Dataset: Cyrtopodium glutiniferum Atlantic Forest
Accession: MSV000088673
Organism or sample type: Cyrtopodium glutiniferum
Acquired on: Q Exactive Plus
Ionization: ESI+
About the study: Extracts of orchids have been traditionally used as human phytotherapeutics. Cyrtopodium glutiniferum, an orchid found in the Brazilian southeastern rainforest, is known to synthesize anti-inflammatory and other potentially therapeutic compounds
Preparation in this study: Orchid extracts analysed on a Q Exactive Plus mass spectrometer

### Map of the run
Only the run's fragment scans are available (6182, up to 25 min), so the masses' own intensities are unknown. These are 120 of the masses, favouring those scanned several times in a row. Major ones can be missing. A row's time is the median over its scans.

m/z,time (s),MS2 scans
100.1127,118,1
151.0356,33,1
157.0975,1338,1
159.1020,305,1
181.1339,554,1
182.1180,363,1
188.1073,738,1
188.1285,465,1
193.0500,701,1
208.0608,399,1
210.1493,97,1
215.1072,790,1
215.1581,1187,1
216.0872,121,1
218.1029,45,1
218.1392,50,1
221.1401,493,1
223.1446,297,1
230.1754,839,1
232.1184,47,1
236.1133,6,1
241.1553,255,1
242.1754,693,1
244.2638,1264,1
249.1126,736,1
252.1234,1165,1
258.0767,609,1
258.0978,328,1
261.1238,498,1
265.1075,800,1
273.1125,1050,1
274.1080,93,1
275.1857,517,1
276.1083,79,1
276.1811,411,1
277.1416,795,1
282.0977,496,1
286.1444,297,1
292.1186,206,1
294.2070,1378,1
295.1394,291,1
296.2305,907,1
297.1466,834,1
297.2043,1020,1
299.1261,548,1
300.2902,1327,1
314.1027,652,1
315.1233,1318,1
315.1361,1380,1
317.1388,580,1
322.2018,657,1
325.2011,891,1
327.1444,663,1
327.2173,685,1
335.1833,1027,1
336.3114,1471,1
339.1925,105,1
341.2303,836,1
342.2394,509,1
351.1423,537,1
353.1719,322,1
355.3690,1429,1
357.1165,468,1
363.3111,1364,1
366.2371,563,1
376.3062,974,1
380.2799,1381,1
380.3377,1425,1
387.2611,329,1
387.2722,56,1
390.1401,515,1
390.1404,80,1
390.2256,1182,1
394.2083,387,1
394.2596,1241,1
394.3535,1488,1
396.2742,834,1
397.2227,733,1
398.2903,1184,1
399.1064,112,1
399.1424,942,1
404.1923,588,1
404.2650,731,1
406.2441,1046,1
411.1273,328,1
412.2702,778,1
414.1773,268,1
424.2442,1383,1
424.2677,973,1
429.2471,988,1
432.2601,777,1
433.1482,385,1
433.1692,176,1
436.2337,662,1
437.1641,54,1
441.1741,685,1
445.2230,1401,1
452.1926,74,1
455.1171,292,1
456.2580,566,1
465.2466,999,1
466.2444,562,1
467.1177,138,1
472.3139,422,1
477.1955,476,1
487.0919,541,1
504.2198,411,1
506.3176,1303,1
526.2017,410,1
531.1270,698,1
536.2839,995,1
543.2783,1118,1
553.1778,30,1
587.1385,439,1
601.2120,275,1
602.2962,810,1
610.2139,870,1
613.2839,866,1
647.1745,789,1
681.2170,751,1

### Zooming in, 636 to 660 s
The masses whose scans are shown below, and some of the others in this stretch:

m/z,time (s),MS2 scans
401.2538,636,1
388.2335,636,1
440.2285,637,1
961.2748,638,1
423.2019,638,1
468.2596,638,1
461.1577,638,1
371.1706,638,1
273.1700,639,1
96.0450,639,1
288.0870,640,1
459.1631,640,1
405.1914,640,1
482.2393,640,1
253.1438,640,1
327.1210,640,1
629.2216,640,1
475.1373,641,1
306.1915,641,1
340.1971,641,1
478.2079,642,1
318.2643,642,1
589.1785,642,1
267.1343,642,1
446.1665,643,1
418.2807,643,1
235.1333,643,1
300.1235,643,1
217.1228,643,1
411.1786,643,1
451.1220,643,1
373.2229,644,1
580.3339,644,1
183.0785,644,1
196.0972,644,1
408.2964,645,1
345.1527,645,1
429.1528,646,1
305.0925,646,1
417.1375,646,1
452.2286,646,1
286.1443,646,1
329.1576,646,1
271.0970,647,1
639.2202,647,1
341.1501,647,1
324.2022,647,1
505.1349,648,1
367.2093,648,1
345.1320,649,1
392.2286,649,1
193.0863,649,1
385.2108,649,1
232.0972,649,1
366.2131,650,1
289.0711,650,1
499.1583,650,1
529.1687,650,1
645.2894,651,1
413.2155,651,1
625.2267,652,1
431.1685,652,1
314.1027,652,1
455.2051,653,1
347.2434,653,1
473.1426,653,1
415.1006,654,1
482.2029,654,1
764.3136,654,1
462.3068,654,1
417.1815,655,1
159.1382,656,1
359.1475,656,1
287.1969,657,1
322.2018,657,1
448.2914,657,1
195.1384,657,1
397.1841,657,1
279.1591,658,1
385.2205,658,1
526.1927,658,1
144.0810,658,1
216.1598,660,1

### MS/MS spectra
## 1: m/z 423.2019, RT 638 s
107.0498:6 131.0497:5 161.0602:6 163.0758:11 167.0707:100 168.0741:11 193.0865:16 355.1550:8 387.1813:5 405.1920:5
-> Tentatively 5,5'-Dimethoxysecoisolariciresinol, COc1cc(CC(CO)C(CO)Cc2cc(OC)c(O)c(OC)c2)cc(OC)c1O (C22H30O8, [M+H]+). Confidence 0.55.
Assigned peaks: 107.0498 C7H7O+; 131.0497 C9H7O+; 161.0602 C10H9O2+; 163.0758 C10H11O2+; 167.0707 C9H11O3+; 193.0865 C11H13O3+; 355.1550 C21H23O5+; 387.1813 C22H27O6+ (loss of 2 H2O); 405.1920 C22H29O7+ (loss of H2O)
Structure candidates for C22H30O8 [M+H]+, most likely first: 55% 5,5'-Dimethoxysecoisolariciresinol, COc1cc(CC(CO)C(CO)Cc2cc(OC)c(O)c(OC)c2)cc(OC)c1O; 4% COc1cc(CC(O)C(O)CC(O)CCc2cc(OC)c(O)c(OC)c2)ccc1O; 41% something else

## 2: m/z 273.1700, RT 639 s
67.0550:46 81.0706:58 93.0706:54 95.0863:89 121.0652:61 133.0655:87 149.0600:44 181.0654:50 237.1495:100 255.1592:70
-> The ion is C14H25O5+. Confidence 0.99.
Assigned peaks: 67.0550 C5H7+; 81.0706 C6H9+; 93.0706 C7H9+; 95.0863 C7H11+; 121.0652 C8H9O+; 133.0655 C9H9O+; 149.0600 C9H9O2+; 237.1495 C14H21O3+ (loss of 2 H2O)

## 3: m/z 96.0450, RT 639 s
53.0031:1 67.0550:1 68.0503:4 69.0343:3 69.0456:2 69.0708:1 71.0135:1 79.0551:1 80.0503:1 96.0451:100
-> The ion is C5H6NO+. May be an in-source fragment. Confidence 0.92.
Assigned peaks: 53.0031 C3HO+ (loss of C2H5N); 68.0503 C4H6N+ (loss of CO); 69.0343 C4H5O+ (loss of HCN); 96.0451 precursor

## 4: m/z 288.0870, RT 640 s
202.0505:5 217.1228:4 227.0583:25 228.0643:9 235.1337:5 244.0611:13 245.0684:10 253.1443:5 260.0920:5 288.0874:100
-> Likely formula C15H13NO5 ([M+H]+, ion C15H14NO5+). Confidence 0.98.
Assigned peaks: 202.0505 C11H8NO3+ (loss of C4H6O2); 227.0583 C13H9NO3+•; 244.0611 C13H10NO4+ (loss of C2H4O); 288.0874 precursor

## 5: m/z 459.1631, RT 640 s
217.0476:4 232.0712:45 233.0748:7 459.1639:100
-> Likely formula C22H28O9 ([M+Na]+, ion C22H28NaO9+). Confidence 0.97.
Assigned peaks: 217.0476 C10H10NaO4+; 232.0712 C11H13NaO4+•; 459.1639 precursor
Structure candidates for C22H28O9 [M+Na]+, most likely first: 49% COc1cc(C(O)C(CO)Oc2c(OC)cc(C=CCO)cc2OC)cc(OC)c1O; 51% something else

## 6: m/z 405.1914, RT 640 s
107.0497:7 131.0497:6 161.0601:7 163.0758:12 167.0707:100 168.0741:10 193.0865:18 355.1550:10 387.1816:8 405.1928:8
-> Elutes with scan 1, and together they fit one molecule, C22H30O8, as [M+H]+ there and [M+H-H2O]+ here. The ion is then C22H29O7+.
Assigned peaks: 107.0497 C7H7O+; 131.0497 C9H7O+; 161.0601 C10H9O2+; 163.0758 C10H11O2+; 167.0707 C9H11O3+; 193.0865 C11H13O3+; 355.1550 C21H23O5+; 387.1816 C22H27O6+ (loss of H2O); 405.1928 precursor

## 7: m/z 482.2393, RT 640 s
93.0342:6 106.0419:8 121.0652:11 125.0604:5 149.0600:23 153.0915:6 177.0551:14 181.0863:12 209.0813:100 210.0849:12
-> Likely formula C24H32O9 ([M+NH4]+, ion C24H36NO9+). Confidence 0.97.
Assigned peaks: 93.0342 C6H5O+; 121.0652 C8H9O+; 125.0604 C7H9O2+; 149.0600 C9H9O2+; 153.0915 C9H13O2+; 177.0551 C10H9O3+; 181.0863 C10H13O3+; 209.0813 C11H13O4+

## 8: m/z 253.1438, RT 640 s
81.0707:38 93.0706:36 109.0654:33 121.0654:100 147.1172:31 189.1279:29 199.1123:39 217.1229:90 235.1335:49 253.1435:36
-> The ion is C14H21O4+. Confidence 1.00.
Assigned peaks: 81.0707 C6H9+; 93.0706 C7H9+; 109.0654 C7H9O+; 121.0654 C8H9O+; 147.1172 C11H15+; 189.1279 C13H17O+ (loss of CH2O2 + H2O); 199.1123 C14H15O+ (loss of 3 H2O); 217.1229 C14H17O2+ (loss of 2 H2O); 235.1335 C14H19O3+ (loss of H2O); 253.1435 precursor

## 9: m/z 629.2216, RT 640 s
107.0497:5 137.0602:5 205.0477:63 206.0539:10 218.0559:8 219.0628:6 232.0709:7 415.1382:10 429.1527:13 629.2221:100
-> Likely formula C30H38O13 ([M+Na]+, ion C30H38NaO13+). Confidence 0.99.
Assigned peaks: 107.0497 C7H7O+; 137.0602 C8H9O2+; 205.0477 C9H10NaO4+; 218.0559 C10H11NaO4+•; 232.0709 C11H13NaO4+•; 415.1382 C20H24NaO8+; 629.2221 precursor
Structure candidates for C30H38O13 [M+Na]+, most likely first: 19% COc1cc(C(O)C(CO)Oc2c(OC)cc(C(O)C(CO)Oc3c(OC)cc(CO)cc3OC)cc2OC)ccc1O (in silico); 81% something else

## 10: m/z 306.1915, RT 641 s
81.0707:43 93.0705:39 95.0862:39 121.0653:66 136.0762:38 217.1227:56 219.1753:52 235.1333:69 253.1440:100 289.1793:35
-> The ion is C14H28NO6+. Confidence 0.99.
Assigned peaks: 81.0707 C6H9+; 93.0705 C7H9+; 95.0862 C7H11+; 121.0653 C8H9O+; 217.1227 C14H17O2+; 235.1333 C14H19O3+; 253.1440 C14H21O4+ (loss of 2 H2O + NH3)

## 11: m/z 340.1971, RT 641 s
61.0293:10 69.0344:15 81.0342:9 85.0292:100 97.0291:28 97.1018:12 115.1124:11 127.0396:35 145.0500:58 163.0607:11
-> Likely formula C14H26O8 ([M+NH4]+, ion C14H30NO8+). Confidence 0.98. Class: Fatty Acyls.
Assigned peaks: 61.0293 C2H5O2+; 69.0344 C4H5O+; 81.0342 C5H5O+; 85.0292 C4H5O2+; 97.0291 C5H5O2+; 97.1018 C7H13+; 115.1124 C7H15O+; 127.0396 C6H7O3+; 145.0500 C6H9O4+; 163.0607 C6H11O5+
Structure candidates for C14H26O8 [M+NH4]+, most likely first: 13% CCCCCCC(OC1OC(CO)C(O)C(O)C1O)C(=O)O (in silico); 87% something else

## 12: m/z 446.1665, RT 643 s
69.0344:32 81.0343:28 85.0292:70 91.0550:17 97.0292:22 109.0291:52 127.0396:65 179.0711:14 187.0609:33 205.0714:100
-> Likely formula C19H24O11 ([M+NH4]+, ion C19H28NO11+). Confidence 0.99.
Assigned peaks: 69.0344 C4H5O+; 81.0343 C5H5O+; 85.0292 C4H5O2+; 91.0550 C7H7+; 97.0292 C5H5O2+; 109.0291 C6H5O2+; 127.0396 C6H7O3+; 179.0711 C10H11O3+; 187.0609 C8H11O5+; 205.0714 C8H13O6+

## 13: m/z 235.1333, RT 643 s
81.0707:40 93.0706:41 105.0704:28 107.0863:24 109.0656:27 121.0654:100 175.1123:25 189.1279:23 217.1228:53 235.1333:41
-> The ion is C14H19O3+. Confidence 1.00.
Assigned peaks: 81.0707 C6H9+; 93.0706 C7H9+; 105.0704 C8H9+; 107.0863 C8H11+; 109.0656 C7H9O+; 121.0654 C8H9O+; 175.1123 C12H15O+ (loss of C2H4O2); 189.1279 C13H17O+ (loss of CH2O2); 217.1228 C14H17O2+ (loss of H2O); 235.1333 precursor

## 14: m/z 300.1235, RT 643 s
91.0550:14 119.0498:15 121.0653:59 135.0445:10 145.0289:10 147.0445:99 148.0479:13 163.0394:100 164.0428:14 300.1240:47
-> Tentative: n-trans-caffeoyltyramine (C17H17NO4, [M+H]+), O=C(C=Cc1ccc(O)c(O)c1)NCCc1ccc(O)cc1, or a close isomer.
Assigned peaks: 91.0550 C7H7+; 121.0653 C8H9O+; 135.0445 C8H7O2+; 145.0289 C9H5O2+; 163.0394 C9H7O3+; 300.1240 precursor

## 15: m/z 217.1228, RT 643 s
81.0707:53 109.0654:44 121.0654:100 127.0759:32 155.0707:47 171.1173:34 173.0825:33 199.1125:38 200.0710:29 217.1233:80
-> The ion is C14H17O2+. Confidence 0.99.
Assigned peaks: 81.0707 C6H9+; 109.0654 C7H9O+; 121.0654 C8H9O+ (loss of C6H8O); 127.0759 C7H11O2+ (loss of C7H6); 171.1173 C13H15+ (loss of CH2O2); 199.1125 C14H15O+ (loss of H2O); 217.1233 precursor

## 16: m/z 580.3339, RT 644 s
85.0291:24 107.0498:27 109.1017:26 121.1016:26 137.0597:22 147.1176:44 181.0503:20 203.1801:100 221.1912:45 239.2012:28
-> Likely formula C27H46O12 ([M+NH4]+, ion C27H50NO12+). Confidence 0.96.
Assigned peaks: 85.0291 C4H5O2+; 107.0498 C7H7O+; 109.1017 C8H13+; 121.1016 C9H13+; 137.0597 C8H9O2+; 147.1176 C11H15+; 181.0503 C9H9O4+; 203.1801 C15H23+; 221.1912 C15H25O+; 239.2012 C15H27O2+

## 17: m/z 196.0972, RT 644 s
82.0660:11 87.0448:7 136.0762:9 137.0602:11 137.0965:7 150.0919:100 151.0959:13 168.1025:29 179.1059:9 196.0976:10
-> The ion is C10H14NO3+. Confidence 1.00.
Assigned peaks: 82.0660 C5H8N+; 87.0448 C4H7O2+; 136.0762 C8H10NO+ (loss of C2H4O2); 137.0602 C8H9O2+ (loss of C2H5NO); 137.0965 C9H13O+ (loss of CHNO2); 150.0919 C9H12NO+ (loss of CH2O2); 168.1025 C9H14NO2+ (loss of CO); 196.0976 precursor

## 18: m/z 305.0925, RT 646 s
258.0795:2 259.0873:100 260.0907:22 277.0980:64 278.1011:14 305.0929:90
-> Likely formula C18H12N2O3 ([M+H]+, ion C18H13N2O3+). Confidence 0.98.
Assigned peaks: 259.0873 C17H11N2O+ (loss of CH2O2); 277.0980 C17H13N2O2+ (loss of CO); 305.0929 precursor
Structure candidates for C18H12N2O3 [M+H]+, most likely first: 47% O=C(O)c1cc2c([nH]c3ccccc32)c(-c2ccc(O)cc2)n1; 13% O=C(O)c1cc2c([nH]c3ccccc32)c(-c2cccc(O)c2)n1; 5% 6-phenoxy-9H-pyrido[3,4-b]indole-3-carboxylic acid, O=C(O)c1cc2c(cn1)[nH]c1ccc(Oc3ccccc3)cc12; 35% something else

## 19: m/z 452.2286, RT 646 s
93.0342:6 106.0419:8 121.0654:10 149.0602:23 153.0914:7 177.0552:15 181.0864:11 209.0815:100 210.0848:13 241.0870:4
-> Likely formula C23H30O8 ([M+NH4]+, ion C23H34NO8+). Confidence 0.99.
Assigned peaks: 93.0342 C6H5O+; 121.0654 C8H9O+; 149.0602 C9H9O2+; 153.0914 C9H13O2+; 177.0552 C10H9O3+; 181.0864 C10H13O3+; 209.0815 C11H13O4+; 241.0870 C15H13O3+
Structure candidates for C23H30O8 [M+NH4]+, most likely first: 15% Myristicanol A, COc1cc(C(O)C(C)Oc2c(OC)cc(C=CCO)cc2OC)cc(OC)c1OC; 8% COc1cc(C(OC)C(C)Oc2c(OC)cc(C=CCO)cc2OC)cc(OC)c1O (in silico); 77% something else

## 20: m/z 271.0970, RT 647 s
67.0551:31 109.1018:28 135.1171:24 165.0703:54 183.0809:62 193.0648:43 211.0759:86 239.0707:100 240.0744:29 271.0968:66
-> The ion is C16H15O4+. Confidence 1.00.
Assigned peaks: 67.0551 C5H7+; 165.0703 C13H9+; 183.0809 C13H11O+ (loss of C3H4O3); 211.0759 C14H11O2+ (loss of C2H4O2); 239.0707 C15H11O3+ (loss of CH4O); 271.0968 precursor

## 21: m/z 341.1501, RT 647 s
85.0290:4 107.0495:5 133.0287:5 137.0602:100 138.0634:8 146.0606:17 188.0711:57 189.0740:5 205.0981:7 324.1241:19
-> [M+H]+ of C19H20N2O4; probably COc1cc(CNC(Cc2c[nH]c3ccccc23)C(=O)O)ccc1O or a near isomer. Confidence 0.82.
Assigned peaks: 85.0290 C4H5O2+; 107.0495 C7H7O+; 133.0287 C8H5O2+; 137.0602 C8H9O2+; 146.0606 C9H8NO+; 188.0711 C11H10NO2+; 205.0981 C11H13N2O2+; 324.1241 C19H18NO4+ (loss of NH3)
Structure candidates for C19H20N2O4 [M+H]+, most likely first: 23% COc1cc(CNC(Cc2c[nH]c3ccccc23)C(=O)O)ccc1O; 77% something else

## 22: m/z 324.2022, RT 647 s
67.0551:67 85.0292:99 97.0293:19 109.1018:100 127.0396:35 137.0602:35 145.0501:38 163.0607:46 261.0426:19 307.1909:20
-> Likely formula C14H26O7 ([M+NH4]+, ion C14H30NO7+). Confidence 0.95.
Assigned peaks: 67.0551 C5H7+; 85.0292 C4H5O2+; 97.0293 C5H5O2+; 109.1018 C8H13+; 127.0396 C6H7O3+; 137.0602 C8H9O2+; 145.0501 C6H9O4+; 163.0607 C6H11O5+

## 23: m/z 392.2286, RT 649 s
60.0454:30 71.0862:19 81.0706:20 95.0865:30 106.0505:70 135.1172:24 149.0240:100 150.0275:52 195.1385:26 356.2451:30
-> Tentative composition C18H34NO8+. Confidence 0.84.
Assigned peaks: 71.0862 C5H11+; 81.0706 C6H9+; 95.0865 C7H11+; 135.1172 C10H15+; 149.0240 C8H5O3+; 195.1385 C12H19O2+

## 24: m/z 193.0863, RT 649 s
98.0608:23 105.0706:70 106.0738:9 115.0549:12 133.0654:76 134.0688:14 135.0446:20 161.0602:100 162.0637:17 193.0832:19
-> The ion is C11H13O3+. Confidence 1.00.
Assigned peaks: 105.0706 C8H9+ (loss of C3H4O3); 115.0549 C9H7+ (loss of C2H6O3); 133.0654 C9H9O+ (loss of C2H4O2); 135.0446 C8H7O2+ (loss of C3H6O); 161.0602 C10H9O2+ (loss of CH4O)

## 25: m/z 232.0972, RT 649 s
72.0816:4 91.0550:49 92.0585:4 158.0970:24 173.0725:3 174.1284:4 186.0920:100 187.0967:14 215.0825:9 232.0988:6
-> Likely formula C13H13NO3 ([M+H]+, ion C13H14NO3+). Confidence 0.87.
Assigned peaks: 91.0550 C7H7+; 158.0970 C11H12N+ (loss of C2H2O3); 186.0920 C12H12NO+ (loss of CH2O2); 232.0988 precursor

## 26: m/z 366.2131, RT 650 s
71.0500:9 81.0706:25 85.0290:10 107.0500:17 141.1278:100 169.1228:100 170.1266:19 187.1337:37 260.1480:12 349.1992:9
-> Likely formula C16H28O8 ([M+NH4]+, ion C16H32NO8+). Confidence 0.95.
Assigned peaks: 71.0500 C4H7O+; 81.0706 C6H9+; 85.0290 C4H5O2+; 107.0500 C7H7O+; 141.1278 C9H17O+; 169.1228 C10H17O2+; 187.1337 C10H19O3+
Structure candidates for C16H28O8 [M+NH4]+, most likely first: 15% CCCCCC(=O)CCCC(=O)OC1OC(CO)C(O)C(O)C1O (in silico); 85% something else

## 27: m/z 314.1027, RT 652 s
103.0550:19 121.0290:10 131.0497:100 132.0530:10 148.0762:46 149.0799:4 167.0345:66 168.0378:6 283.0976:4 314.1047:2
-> Tentative composition C17H16NO5+. Confidence 0.75.
Assigned peaks: 103.0550 C8H7+; 121.0290 C7H5O2+; 131.0497 C9H7O+; 148.0762 C9H10NO+; 167.0345 C8H7O4+; 314.1047 precursor

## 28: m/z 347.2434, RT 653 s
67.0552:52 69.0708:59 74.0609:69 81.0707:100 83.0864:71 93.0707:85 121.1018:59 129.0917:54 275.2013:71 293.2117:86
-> Likely formula C18H34O6 ([M+H]+, ion C18H35O6+). Confidence 0.95.
Assigned peaks: 67.0552 C5H7+; 69.0708 C5H9+; 81.0707 C6H9+; 83.0864 C6H11+; 93.0707 C7H9+; 121.1018 C9H13+; 129.0917 C7H13O2+; 275.2013 C18H27O2+

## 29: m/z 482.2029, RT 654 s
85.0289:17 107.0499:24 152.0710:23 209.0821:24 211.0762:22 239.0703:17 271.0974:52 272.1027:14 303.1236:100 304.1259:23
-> The ion is C23H32NO10+. Confidence 0.98.
Assigned peaks: 85.0289 C4H5O2+; 107.0499 C7H7O+; 152.0710 C8H10NO2+; 209.0821 C11H13O4+; 211.0762 C14H11O2+; 271.0974 C16H15O4+; 303.1236 C17H19O5+

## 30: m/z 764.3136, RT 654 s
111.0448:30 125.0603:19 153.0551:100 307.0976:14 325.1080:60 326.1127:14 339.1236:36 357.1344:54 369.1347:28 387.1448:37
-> Likely formula C37H46O16 ([M+NH4]+, ion C37H50NO16+). Confidence 0.95.
Assigned peaks: 111.0448 C6H7O2+; 125.0603 C7H9O2+; 153.0551 C8H9O3+; 307.0976 C19H15O4+; 325.1080 C19H17O5+; 339.1236 C20H19O5+; 357.1344 C20H21O6+; 369.1347 C21H21O6+; 387.1448 C21H23O7+

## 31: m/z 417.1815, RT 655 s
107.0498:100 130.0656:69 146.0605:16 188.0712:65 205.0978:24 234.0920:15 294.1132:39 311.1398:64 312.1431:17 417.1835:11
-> Likely formula C25H24N2O4 ([M+H]+, ion C25H25N2O4+). Confidence 0.98.
Assigned peaks: 107.0498 C7H7O+; 130.0656 C9H8N+; 146.0605 C9H8NO+; 188.0712 C11H10NO2+; 205.0978 C11H13N2O2+; 234.0920 C16H12NO+; 294.1132 C18H16NO3+; 311.1398 C18H19N2O3+; 417.1835 precursor

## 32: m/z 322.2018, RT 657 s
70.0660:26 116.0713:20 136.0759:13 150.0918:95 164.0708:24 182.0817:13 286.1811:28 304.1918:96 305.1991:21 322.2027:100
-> The ion is C18H28NO4+. Confidence 0.99.
Assigned peaks: 70.0660 C4H8N+; 116.0713 C5H10NO2+; 136.0759 C8H10NO+; 150.0918 C9H12NO+; 164.0708 C9H10NO2+; 182.0817 C9H12NO3+; 286.1811 C18H24NO2+ (loss of 2 H2O); 304.1918 C18H26NO3+ (loss of H2O); 322.2027 precursor

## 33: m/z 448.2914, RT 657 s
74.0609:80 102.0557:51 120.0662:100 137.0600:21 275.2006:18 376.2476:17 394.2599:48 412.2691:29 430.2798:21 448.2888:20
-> Likely formula C22H41NO8 ([M+H]+, ion C22H42NO8+). Confidence 0.82.
Assigned peaks: 74.0609 C3H8NO+; 102.0557 C4H8NO2+; 120.0662 C4H10NO3+; 137.0600 C8H9O2+; 394.2599 C22H36NO5+ (loss of 3 H2O); 448.2888 precursor

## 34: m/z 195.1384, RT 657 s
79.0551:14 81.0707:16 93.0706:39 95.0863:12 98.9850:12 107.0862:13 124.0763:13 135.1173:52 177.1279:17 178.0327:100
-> The ion is C12H19O2+. Confidence 1.00.
Assigned peaks: 79.0551 C6H7+; 81.0707 C6H9+; 93.0706 C7H9+; 95.0863 C7H11+; 107.0862 C8H11+ (loss of C4H8O2); 135.1173 C10H15+ (loss of C2H4O2); 177.1279 C12H17O+ (loss of H2O)

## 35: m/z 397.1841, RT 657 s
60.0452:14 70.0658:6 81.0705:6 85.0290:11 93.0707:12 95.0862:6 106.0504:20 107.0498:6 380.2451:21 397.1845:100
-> By mass alone: 107.0498 C7H7O+, 106.0504 C3H8NO3+, 95.0862 C7H11+, 93.0707 C7H9+, 85.0290 C4H5O2+, 81.0705 C6H9+, 70.0658 C4H8N+, 60.0452 C2H6NO+. Often a marker: 70.0658 (proline immonium); isomers are possible.

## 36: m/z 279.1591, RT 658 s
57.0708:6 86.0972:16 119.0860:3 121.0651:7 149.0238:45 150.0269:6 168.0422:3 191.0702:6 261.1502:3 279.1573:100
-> By mass alone: 121.0651 C8H9O+, 119.0860 C9H11+, 86.0972 C5H12N+. Often a marker: 86.0972 (leucine or isoleucine immonium); isomers are possible.

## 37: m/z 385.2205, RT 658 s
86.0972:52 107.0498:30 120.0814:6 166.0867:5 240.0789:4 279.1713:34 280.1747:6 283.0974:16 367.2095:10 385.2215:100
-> By mass alone: 120.0814 C8H10N+, 107.0498 C7H7O+, 86.0972 C5H12N+. Often a marker: 86.0972 (leucine or isoleucine immonium); isomers are possible.

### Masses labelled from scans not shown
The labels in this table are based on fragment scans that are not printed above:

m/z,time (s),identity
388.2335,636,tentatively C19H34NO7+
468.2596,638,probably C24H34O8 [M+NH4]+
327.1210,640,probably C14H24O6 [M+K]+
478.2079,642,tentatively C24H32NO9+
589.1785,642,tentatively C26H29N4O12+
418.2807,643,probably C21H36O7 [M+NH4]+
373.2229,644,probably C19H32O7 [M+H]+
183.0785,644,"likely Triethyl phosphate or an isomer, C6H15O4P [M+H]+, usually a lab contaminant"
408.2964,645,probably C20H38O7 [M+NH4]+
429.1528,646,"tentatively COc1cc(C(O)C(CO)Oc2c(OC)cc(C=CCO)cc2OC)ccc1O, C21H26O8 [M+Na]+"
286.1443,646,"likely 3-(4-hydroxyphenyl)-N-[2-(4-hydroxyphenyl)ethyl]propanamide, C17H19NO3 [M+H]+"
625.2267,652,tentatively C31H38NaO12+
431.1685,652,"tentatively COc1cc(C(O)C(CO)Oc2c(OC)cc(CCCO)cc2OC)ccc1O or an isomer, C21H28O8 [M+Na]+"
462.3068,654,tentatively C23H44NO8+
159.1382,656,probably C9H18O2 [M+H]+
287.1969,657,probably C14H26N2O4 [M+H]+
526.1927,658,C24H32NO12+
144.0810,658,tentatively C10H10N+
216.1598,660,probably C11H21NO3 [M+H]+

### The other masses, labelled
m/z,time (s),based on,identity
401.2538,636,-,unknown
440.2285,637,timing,"probably [M+NH4]+ of the molecule that gives 423.2019 (tentatively 5,5'-Dimethoxysecoisolariciresinol)"
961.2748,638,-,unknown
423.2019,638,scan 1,"tentatively 5,5'-Dimethoxysecoisolariciresinol, C22H30O8 [M+H]+"
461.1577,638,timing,"probably [M+K]+ of the molecule that gives 423.2019 (tentatively 5,5'-Dimethoxysecoisolariciresinol)"
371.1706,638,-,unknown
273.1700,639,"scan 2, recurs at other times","C14H25O5+ (perhaps background, or a peak's tail)"
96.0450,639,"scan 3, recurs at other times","probably C5H6NO+ (perhaps background, or a peak's tail)"
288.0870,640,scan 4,probably C15H13NO5 [M+H]+
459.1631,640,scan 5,probably C22H28O9 [M+Na]+
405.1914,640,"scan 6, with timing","probably [M+H-H2O]+ of the molecule that gives 423.2019 (tentatively 5,5'-Dimethoxysecoisolariciresinol)"
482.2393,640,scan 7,probably C24H32O9 [M+NH4]+
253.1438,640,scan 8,C14H21O4+
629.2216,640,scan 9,probably C30H38O13 [M+Na]+
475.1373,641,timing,probably [M+K]+ of the molecule that gives 459.1631 (C22H28O9)
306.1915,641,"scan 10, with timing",probably [M+NH4]+ of the molecule that gives 327.1210 (C14H24O6)
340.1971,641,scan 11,probably C14H26O8 [M+NH4]+
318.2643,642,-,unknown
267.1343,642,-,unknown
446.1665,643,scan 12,probably C19H24O11 [M+NH4]+
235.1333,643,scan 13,C14H19O3+
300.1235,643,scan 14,"tentatively n-trans-caffeoyltyramine or an isomer, C17H17NO4 [M+H]+"
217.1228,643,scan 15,C14H17O2+
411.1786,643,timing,probably [M+K]+ of the molecule that gives 373.2229 (C19H32O7)
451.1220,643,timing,probably [M+Na]+ of the molecule that gives 446.1665 (C19H24O11)
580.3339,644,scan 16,probably C27H46O12 [M+NH4]+
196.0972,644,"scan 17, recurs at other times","C10H14NO3+ (perhaps background, or a peak's tail)"
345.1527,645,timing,probably [M+Na]+ of the molecule that gives 340.1971 (C14H26O8)
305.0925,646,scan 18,probably C18H12N2O3 [M+H]+
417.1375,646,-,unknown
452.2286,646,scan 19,probably C23H30O8 [M+NH4]+
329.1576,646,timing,probably [M+Na]+ of the molecule that gives 324.2022 (C14H26O7)
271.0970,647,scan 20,C16H15O4+
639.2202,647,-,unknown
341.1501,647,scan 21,"likely COc1cc(CNC(Cc2c[nH]c3ccccc23)C(=O)O)ccc1O or an isomer, C19H20N2O4 [M+H]+"
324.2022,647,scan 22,probably C14H26O7 [M+NH4]+
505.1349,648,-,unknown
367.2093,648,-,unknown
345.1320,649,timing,probably [M+K]+ of the molecule that gives 324.2022 (C14H26O7)
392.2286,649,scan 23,tentatively C18H34NO8+
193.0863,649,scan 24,C11H13O3+
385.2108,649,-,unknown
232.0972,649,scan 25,probably C13H13NO3 [M+H]+
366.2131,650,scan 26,probably C16H28O8 [M+NH4]+
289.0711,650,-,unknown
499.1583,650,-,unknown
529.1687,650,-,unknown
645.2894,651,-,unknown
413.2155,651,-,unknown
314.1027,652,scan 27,tentatively C17H16NO5+
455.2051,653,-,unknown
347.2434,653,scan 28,probably C18H34O6 [M+H]+
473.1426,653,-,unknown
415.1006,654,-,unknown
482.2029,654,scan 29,C23H32NO10+
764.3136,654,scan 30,probably C37H46O16 [M+NH4]+
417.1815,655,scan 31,probably C25H24N2O4 [M+H]+
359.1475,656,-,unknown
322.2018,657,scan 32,C18H28NO4+
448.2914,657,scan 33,probably C22H41NO8 [M+H]+
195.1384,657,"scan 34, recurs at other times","C12H19O2+ (perhaps background, or a peak's tail)"
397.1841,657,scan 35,unknown
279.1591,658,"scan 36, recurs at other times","unknown (perhaps background, or a peak's tail)"
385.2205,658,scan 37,unknown

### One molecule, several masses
- At 638 s, 4 masses probably come from one molecule, tentatively 5,5'-Dimethoxysecoisolariciresinol (C22H30O8): 423.2019 [M+H]+, 440.2285 [M+NH4]+, 461.1577 [M+K]+ and 405.1914 [M+H-H2O]+.
- At 640 s, 2 masses probably come from one molecule, C22H28O9: 459.1631 [M+Na]+ and 475.1373 [M+K]+.
- At 640 s, 2 masses probably come from one molecule, C14H24O6: 327.1210 [M+K]+ and 306.1915 [M+NH4]+.
- At 641 s, 2 masses probably come from one molecule, C14H26O8: 340.1971 [M+NH4]+ and 345.1527 [M+Na]+.
- At 643 s, 2 masses probably come from one molecule, C19H24O11: 446.1665 [M+NH4]+ and 451.1220 [M+Na]+.
- At 644 s, 2 masses probably come from one molecule, C19H32O7: 373.2229 [M+H]+ and 411.1786 [M+K]+.
- At 647 s, 3 masses probably come from one molecule, C14H26O7: 324.2022 [M+NH4]+, 329.1576 [M+Na]+ and 345.1320 [M+K]+.